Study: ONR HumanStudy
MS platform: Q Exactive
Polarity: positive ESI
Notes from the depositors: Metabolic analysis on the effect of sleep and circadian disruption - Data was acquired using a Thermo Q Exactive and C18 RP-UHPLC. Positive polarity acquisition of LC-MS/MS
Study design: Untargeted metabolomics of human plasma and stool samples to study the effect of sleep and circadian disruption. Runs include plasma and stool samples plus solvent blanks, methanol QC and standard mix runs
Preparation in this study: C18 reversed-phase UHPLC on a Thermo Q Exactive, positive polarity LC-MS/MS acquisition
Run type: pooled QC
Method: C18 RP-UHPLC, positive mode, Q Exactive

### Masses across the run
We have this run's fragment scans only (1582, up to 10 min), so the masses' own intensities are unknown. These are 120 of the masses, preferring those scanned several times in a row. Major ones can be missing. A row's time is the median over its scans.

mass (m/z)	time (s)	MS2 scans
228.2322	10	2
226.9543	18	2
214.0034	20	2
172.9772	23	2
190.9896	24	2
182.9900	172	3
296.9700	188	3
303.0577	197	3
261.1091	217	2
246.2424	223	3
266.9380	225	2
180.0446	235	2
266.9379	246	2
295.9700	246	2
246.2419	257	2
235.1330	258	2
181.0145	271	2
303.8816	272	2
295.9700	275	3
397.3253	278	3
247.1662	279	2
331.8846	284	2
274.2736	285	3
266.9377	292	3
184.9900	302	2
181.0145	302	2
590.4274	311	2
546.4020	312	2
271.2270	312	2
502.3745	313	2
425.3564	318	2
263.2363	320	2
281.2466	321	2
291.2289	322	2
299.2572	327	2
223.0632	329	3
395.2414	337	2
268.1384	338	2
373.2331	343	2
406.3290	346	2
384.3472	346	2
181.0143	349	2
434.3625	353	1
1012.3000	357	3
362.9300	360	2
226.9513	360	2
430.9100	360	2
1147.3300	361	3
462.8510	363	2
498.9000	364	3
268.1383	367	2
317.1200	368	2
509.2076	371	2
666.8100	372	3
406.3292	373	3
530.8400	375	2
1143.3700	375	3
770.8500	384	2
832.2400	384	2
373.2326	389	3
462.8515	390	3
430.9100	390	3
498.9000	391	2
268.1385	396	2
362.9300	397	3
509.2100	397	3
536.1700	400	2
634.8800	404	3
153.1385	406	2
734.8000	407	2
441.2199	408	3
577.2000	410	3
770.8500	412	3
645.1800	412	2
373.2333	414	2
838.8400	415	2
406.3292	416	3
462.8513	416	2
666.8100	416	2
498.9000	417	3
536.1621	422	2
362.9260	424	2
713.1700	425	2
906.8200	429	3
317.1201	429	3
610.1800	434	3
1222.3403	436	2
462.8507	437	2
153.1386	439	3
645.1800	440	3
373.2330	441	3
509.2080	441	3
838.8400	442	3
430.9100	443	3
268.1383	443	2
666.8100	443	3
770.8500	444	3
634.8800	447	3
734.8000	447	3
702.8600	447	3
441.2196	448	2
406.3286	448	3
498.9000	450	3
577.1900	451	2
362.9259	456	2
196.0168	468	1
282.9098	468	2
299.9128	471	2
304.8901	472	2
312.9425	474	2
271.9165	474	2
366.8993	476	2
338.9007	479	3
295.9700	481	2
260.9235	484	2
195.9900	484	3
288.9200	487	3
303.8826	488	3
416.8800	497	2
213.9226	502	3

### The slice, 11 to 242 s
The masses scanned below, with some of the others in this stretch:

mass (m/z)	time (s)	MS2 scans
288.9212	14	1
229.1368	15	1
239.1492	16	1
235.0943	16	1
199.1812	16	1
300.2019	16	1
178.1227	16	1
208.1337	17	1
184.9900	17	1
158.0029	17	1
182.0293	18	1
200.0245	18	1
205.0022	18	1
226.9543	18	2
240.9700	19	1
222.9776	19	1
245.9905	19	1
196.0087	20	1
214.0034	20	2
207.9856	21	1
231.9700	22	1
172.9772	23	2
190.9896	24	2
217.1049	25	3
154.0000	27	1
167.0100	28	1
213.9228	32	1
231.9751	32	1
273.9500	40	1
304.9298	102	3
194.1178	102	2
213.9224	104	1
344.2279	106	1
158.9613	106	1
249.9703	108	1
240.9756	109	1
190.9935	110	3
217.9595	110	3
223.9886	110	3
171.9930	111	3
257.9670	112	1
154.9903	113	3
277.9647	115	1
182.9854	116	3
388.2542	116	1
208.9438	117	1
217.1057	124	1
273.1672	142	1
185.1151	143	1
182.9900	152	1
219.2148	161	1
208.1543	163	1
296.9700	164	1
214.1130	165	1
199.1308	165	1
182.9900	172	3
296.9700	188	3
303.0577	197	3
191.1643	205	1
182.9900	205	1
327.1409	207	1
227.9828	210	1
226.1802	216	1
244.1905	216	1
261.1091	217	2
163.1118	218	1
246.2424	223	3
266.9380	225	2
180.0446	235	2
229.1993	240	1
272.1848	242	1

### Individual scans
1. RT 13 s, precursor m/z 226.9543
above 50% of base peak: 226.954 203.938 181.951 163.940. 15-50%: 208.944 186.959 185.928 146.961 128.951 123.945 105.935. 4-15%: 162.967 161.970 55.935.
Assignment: Reads as salt cluster ion.

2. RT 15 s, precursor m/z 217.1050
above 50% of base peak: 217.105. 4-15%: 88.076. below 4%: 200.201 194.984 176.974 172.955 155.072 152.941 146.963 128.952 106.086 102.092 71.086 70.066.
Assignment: No confident formula. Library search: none.

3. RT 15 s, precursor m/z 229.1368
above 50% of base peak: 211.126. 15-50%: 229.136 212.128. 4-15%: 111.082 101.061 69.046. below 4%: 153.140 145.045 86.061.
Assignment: Tentative composition C11H21N2OS+.
Peak assignments:
229.136 precursor
211.126 C11H19N2S+ (loss of H2O)
111.082 C7H11O+
69.046 C3H5N2+

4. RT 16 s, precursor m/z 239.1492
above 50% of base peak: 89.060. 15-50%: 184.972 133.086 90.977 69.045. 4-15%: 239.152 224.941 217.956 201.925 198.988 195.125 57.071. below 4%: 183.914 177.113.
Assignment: [M+H]+ of C10H22O6; probably pentaethylene glycol, OCCOCCOCCOCCOCCO or a near isomer. A better scan would help confirm this.
Chance of each structure for C10H22O6 [M+H]+:
pentaethylene glycol, OCCOCCOCCOCCOCCO (42%)
2-[2-[1-[2-(2-hydroxyethoxy)ethoxy]ethoxy]ethoxy]ethanol, CC(OCCOCCO)OCCOCCO (4%)
4-[2-[2-(2-hydroxyethoxy)ethoxy]ethoxy]butane-1,3-diol, OCCOCCOCCOCC(O)CCO (4%)
something else (50%)
Peak assignments:
133.086 C6H13O3+
89.060 C4H9O2+
57.071 C4H9+

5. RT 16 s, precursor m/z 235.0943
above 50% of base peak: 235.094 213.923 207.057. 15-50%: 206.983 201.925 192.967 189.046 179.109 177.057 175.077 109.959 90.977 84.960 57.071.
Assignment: Tentative composition C11H16NaO4+. The call may need more than this one scan. Much of the strong signal is not assigned to this ion.

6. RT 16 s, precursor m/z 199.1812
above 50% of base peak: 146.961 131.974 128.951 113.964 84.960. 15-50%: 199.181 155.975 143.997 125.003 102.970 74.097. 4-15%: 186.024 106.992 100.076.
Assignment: Tentative composition C11H23N2O+. A better scan would help confirm this. Much of the strong signal is not assigned to this ion.

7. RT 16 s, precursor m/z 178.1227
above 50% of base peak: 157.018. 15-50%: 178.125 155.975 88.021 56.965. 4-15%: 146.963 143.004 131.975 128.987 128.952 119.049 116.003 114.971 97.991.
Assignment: Tentative composition C11H16NO+. Much of the strong signal is not assigned to this ion.

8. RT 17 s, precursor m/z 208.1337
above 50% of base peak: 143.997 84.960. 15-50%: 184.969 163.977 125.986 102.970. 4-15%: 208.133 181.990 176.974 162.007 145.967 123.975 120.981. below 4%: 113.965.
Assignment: Tentative composition C12H18NO2+. Much of the strong signal is not assigned to this ion.

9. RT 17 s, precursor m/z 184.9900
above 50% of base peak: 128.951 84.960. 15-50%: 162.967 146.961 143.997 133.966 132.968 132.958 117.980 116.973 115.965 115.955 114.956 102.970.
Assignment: Reads as inorganic or metal-containing ion.

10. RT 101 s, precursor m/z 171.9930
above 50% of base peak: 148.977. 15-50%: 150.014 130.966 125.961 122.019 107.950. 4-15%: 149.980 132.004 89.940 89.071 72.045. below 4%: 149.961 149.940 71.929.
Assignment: Reads as inorganic or metal-containing ion.

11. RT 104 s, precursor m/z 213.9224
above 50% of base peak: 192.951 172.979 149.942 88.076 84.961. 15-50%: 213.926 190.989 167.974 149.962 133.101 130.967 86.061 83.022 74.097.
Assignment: Reads as inorganic or metal-containing ion. A better scan would help confirm this.

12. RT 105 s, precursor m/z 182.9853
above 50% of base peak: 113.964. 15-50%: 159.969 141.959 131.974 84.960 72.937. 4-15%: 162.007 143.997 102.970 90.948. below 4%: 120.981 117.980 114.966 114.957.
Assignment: Reads as inorganic or metal-containing ion.

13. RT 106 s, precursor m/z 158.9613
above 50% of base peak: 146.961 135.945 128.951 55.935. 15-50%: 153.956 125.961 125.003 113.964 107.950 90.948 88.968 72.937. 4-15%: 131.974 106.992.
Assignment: Reads as salt cluster ion.

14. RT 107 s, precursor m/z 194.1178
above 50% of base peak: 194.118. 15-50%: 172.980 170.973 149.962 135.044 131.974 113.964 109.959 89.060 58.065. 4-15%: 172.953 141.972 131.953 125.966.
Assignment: Tentative composition C11H16NO2+.

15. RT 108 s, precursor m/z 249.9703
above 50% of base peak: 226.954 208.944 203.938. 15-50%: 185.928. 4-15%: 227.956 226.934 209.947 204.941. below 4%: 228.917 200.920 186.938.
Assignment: Reads as inorganic or metal-containing ion.

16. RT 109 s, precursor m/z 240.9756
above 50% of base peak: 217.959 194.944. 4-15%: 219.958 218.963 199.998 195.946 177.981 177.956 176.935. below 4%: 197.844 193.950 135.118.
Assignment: Reads as inorganic or metal-containing ion.

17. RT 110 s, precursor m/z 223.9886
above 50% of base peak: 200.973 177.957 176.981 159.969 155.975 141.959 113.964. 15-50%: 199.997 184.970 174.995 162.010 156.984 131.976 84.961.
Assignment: Reads as inorganic or metal-containing ion.

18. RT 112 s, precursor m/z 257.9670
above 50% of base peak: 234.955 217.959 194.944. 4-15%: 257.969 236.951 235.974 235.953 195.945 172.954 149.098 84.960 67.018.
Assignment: Reads as inorganic or metal-containing ion.

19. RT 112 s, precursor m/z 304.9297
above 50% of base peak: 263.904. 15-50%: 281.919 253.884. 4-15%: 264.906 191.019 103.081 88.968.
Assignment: Reads as inorganic or metal-containing ion.

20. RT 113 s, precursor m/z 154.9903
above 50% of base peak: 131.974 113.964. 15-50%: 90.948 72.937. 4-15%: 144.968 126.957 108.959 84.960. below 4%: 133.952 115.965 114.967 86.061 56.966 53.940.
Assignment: Reads as inorganic or metal-containing ion.

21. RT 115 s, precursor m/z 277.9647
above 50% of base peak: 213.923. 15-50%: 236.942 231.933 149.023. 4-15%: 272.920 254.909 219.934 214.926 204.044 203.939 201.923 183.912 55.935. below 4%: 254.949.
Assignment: Reads as inorganic or metal-containing ion.

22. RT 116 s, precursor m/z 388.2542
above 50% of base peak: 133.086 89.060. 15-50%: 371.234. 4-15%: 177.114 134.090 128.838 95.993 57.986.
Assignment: Likely Octaethylene glycol, OCCOCCOCCOCCOCCOCCOCCOCCO (C16H34O9, [M+NH4]+).
Chance of each structure for C16H34O9 [M+NH4]+:
Octaethylene glycol, OCCOCCOCCOCCOCCOCCOCCOCCO (89%)
something else (11%)
Peak assignments:
133.086 C6H13O3+ from *CCOCCOCCO
89.060 C4H9O2+ from *CCOCCO

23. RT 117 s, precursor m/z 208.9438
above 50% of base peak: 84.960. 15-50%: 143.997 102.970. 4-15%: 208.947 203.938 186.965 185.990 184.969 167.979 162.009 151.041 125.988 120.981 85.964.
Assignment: Reads as inorganic or metal-containing ion.

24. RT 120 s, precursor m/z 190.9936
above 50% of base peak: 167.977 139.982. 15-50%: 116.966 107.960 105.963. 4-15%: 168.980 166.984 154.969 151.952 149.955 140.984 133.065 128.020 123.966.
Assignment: Reads as inorganic or metal-containing ion.

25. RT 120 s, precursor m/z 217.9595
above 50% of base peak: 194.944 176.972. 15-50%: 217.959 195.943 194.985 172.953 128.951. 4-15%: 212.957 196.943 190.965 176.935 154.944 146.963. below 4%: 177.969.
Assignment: Reads as inorganic or metal-containing ion.

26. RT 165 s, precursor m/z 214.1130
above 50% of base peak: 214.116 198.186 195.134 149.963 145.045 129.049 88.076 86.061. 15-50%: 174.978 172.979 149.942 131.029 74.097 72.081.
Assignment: No confident formula. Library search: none.

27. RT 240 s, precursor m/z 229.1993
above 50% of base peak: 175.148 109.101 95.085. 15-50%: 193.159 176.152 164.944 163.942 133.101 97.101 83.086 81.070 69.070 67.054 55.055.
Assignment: The ion is C13H26NO2+. The selected precursor is its M+1 isotope peak.

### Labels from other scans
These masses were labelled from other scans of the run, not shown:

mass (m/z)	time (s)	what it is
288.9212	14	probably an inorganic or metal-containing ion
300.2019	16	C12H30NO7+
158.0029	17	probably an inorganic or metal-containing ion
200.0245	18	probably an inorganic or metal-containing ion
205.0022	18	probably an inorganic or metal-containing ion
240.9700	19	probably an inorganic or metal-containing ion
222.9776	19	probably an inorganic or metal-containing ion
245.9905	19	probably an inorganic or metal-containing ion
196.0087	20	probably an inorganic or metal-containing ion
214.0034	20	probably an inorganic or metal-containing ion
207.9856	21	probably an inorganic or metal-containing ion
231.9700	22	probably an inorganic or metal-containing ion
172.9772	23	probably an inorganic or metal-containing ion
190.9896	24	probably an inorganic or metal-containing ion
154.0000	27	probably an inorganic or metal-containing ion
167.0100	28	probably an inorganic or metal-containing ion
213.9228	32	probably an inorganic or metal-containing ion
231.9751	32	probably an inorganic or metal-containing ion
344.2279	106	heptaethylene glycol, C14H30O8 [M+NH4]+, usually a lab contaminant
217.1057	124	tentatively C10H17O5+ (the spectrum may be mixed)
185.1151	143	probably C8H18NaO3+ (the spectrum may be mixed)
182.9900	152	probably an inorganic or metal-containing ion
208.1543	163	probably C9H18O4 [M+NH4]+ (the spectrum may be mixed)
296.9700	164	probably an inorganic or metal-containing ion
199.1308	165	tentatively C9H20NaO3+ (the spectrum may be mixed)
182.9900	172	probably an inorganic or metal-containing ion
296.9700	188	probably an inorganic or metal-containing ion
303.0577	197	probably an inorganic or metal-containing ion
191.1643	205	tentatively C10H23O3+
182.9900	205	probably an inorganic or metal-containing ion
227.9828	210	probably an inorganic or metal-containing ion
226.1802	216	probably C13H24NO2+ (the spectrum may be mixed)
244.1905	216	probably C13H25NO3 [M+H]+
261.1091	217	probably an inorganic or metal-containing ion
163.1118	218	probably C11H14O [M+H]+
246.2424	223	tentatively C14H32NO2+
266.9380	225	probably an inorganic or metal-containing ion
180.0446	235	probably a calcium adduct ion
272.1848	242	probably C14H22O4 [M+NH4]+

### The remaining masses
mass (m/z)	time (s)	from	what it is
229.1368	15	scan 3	tentatively C11H21N2OS+
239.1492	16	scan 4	likely pentaethylene glycol or an isomer, C10H22O6 [M+H]+, usually a lab contaminant
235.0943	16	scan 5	tentatively C11H16NaO4+ (the spectrum may be mixed)
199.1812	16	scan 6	tentatively C11H23N2O+ (the spectrum may be mixed)
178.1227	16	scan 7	tentatively C11H16NO+ (the spectrum may be mixed)
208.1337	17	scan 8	tentatively C12H18NO2+ (the spectrum may be mixed)
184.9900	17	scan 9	probably an inorganic or metal-containing ion
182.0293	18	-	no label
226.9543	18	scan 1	probably a salt cluster ion
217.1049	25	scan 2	no label
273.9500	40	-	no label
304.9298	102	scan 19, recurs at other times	probably an inorganic or metal-containing ion (perhaps background, or a peak's tail)
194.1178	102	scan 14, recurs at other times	tentatively C11H16NO2+ (perhaps background, or a peak's tail)
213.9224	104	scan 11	probably an inorganic or metal-containing ion
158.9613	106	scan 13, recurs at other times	probably a salt cluster ion (perhaps background, or a peak's tail)
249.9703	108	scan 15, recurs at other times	probably an inorganic or metal-containing ion (perhaps background, or a peak's tail)
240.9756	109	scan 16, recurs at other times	probably an inorganic or metal-containing ion (perhaps background, or a peak's tail)
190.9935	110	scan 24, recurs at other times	probably an inorganic or metal-containing ion (perhaps background, or a peak's tail)
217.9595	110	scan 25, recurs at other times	probably an inorganic or metal-containing ion (perhaps background, or a peak's tail)
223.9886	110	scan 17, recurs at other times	probably an inorganic or metal-containing ion (perhaps background, or a peak's tail)
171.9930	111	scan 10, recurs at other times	probably an inorganic or metal-containing ion (perhaps background, or a peak's tail)
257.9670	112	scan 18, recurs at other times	probably an inorganic or metal-containing ion (perhaps background, or a peak's tail)
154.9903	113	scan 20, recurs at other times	probably an inorganic or metal-containing ion (perhaps background, or a peak's tail)
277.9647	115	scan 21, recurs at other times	probably an inorganic or metal-containing ion (perhaps background, or a peak's tail)
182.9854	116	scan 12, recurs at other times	probably an inorganic or metal-containing ion (perhaps background, or a peak's tail)
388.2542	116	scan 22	likely Octaethylene glycol, C16H34O9 [M+NH4]+, usually a lab contaminant
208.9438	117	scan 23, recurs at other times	probably an inorganic or metal-containing ion (perhaps background, or a peak's tail)
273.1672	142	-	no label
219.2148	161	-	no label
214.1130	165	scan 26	no label
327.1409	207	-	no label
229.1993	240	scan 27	perhaps an isotope peak of C13H26NO2+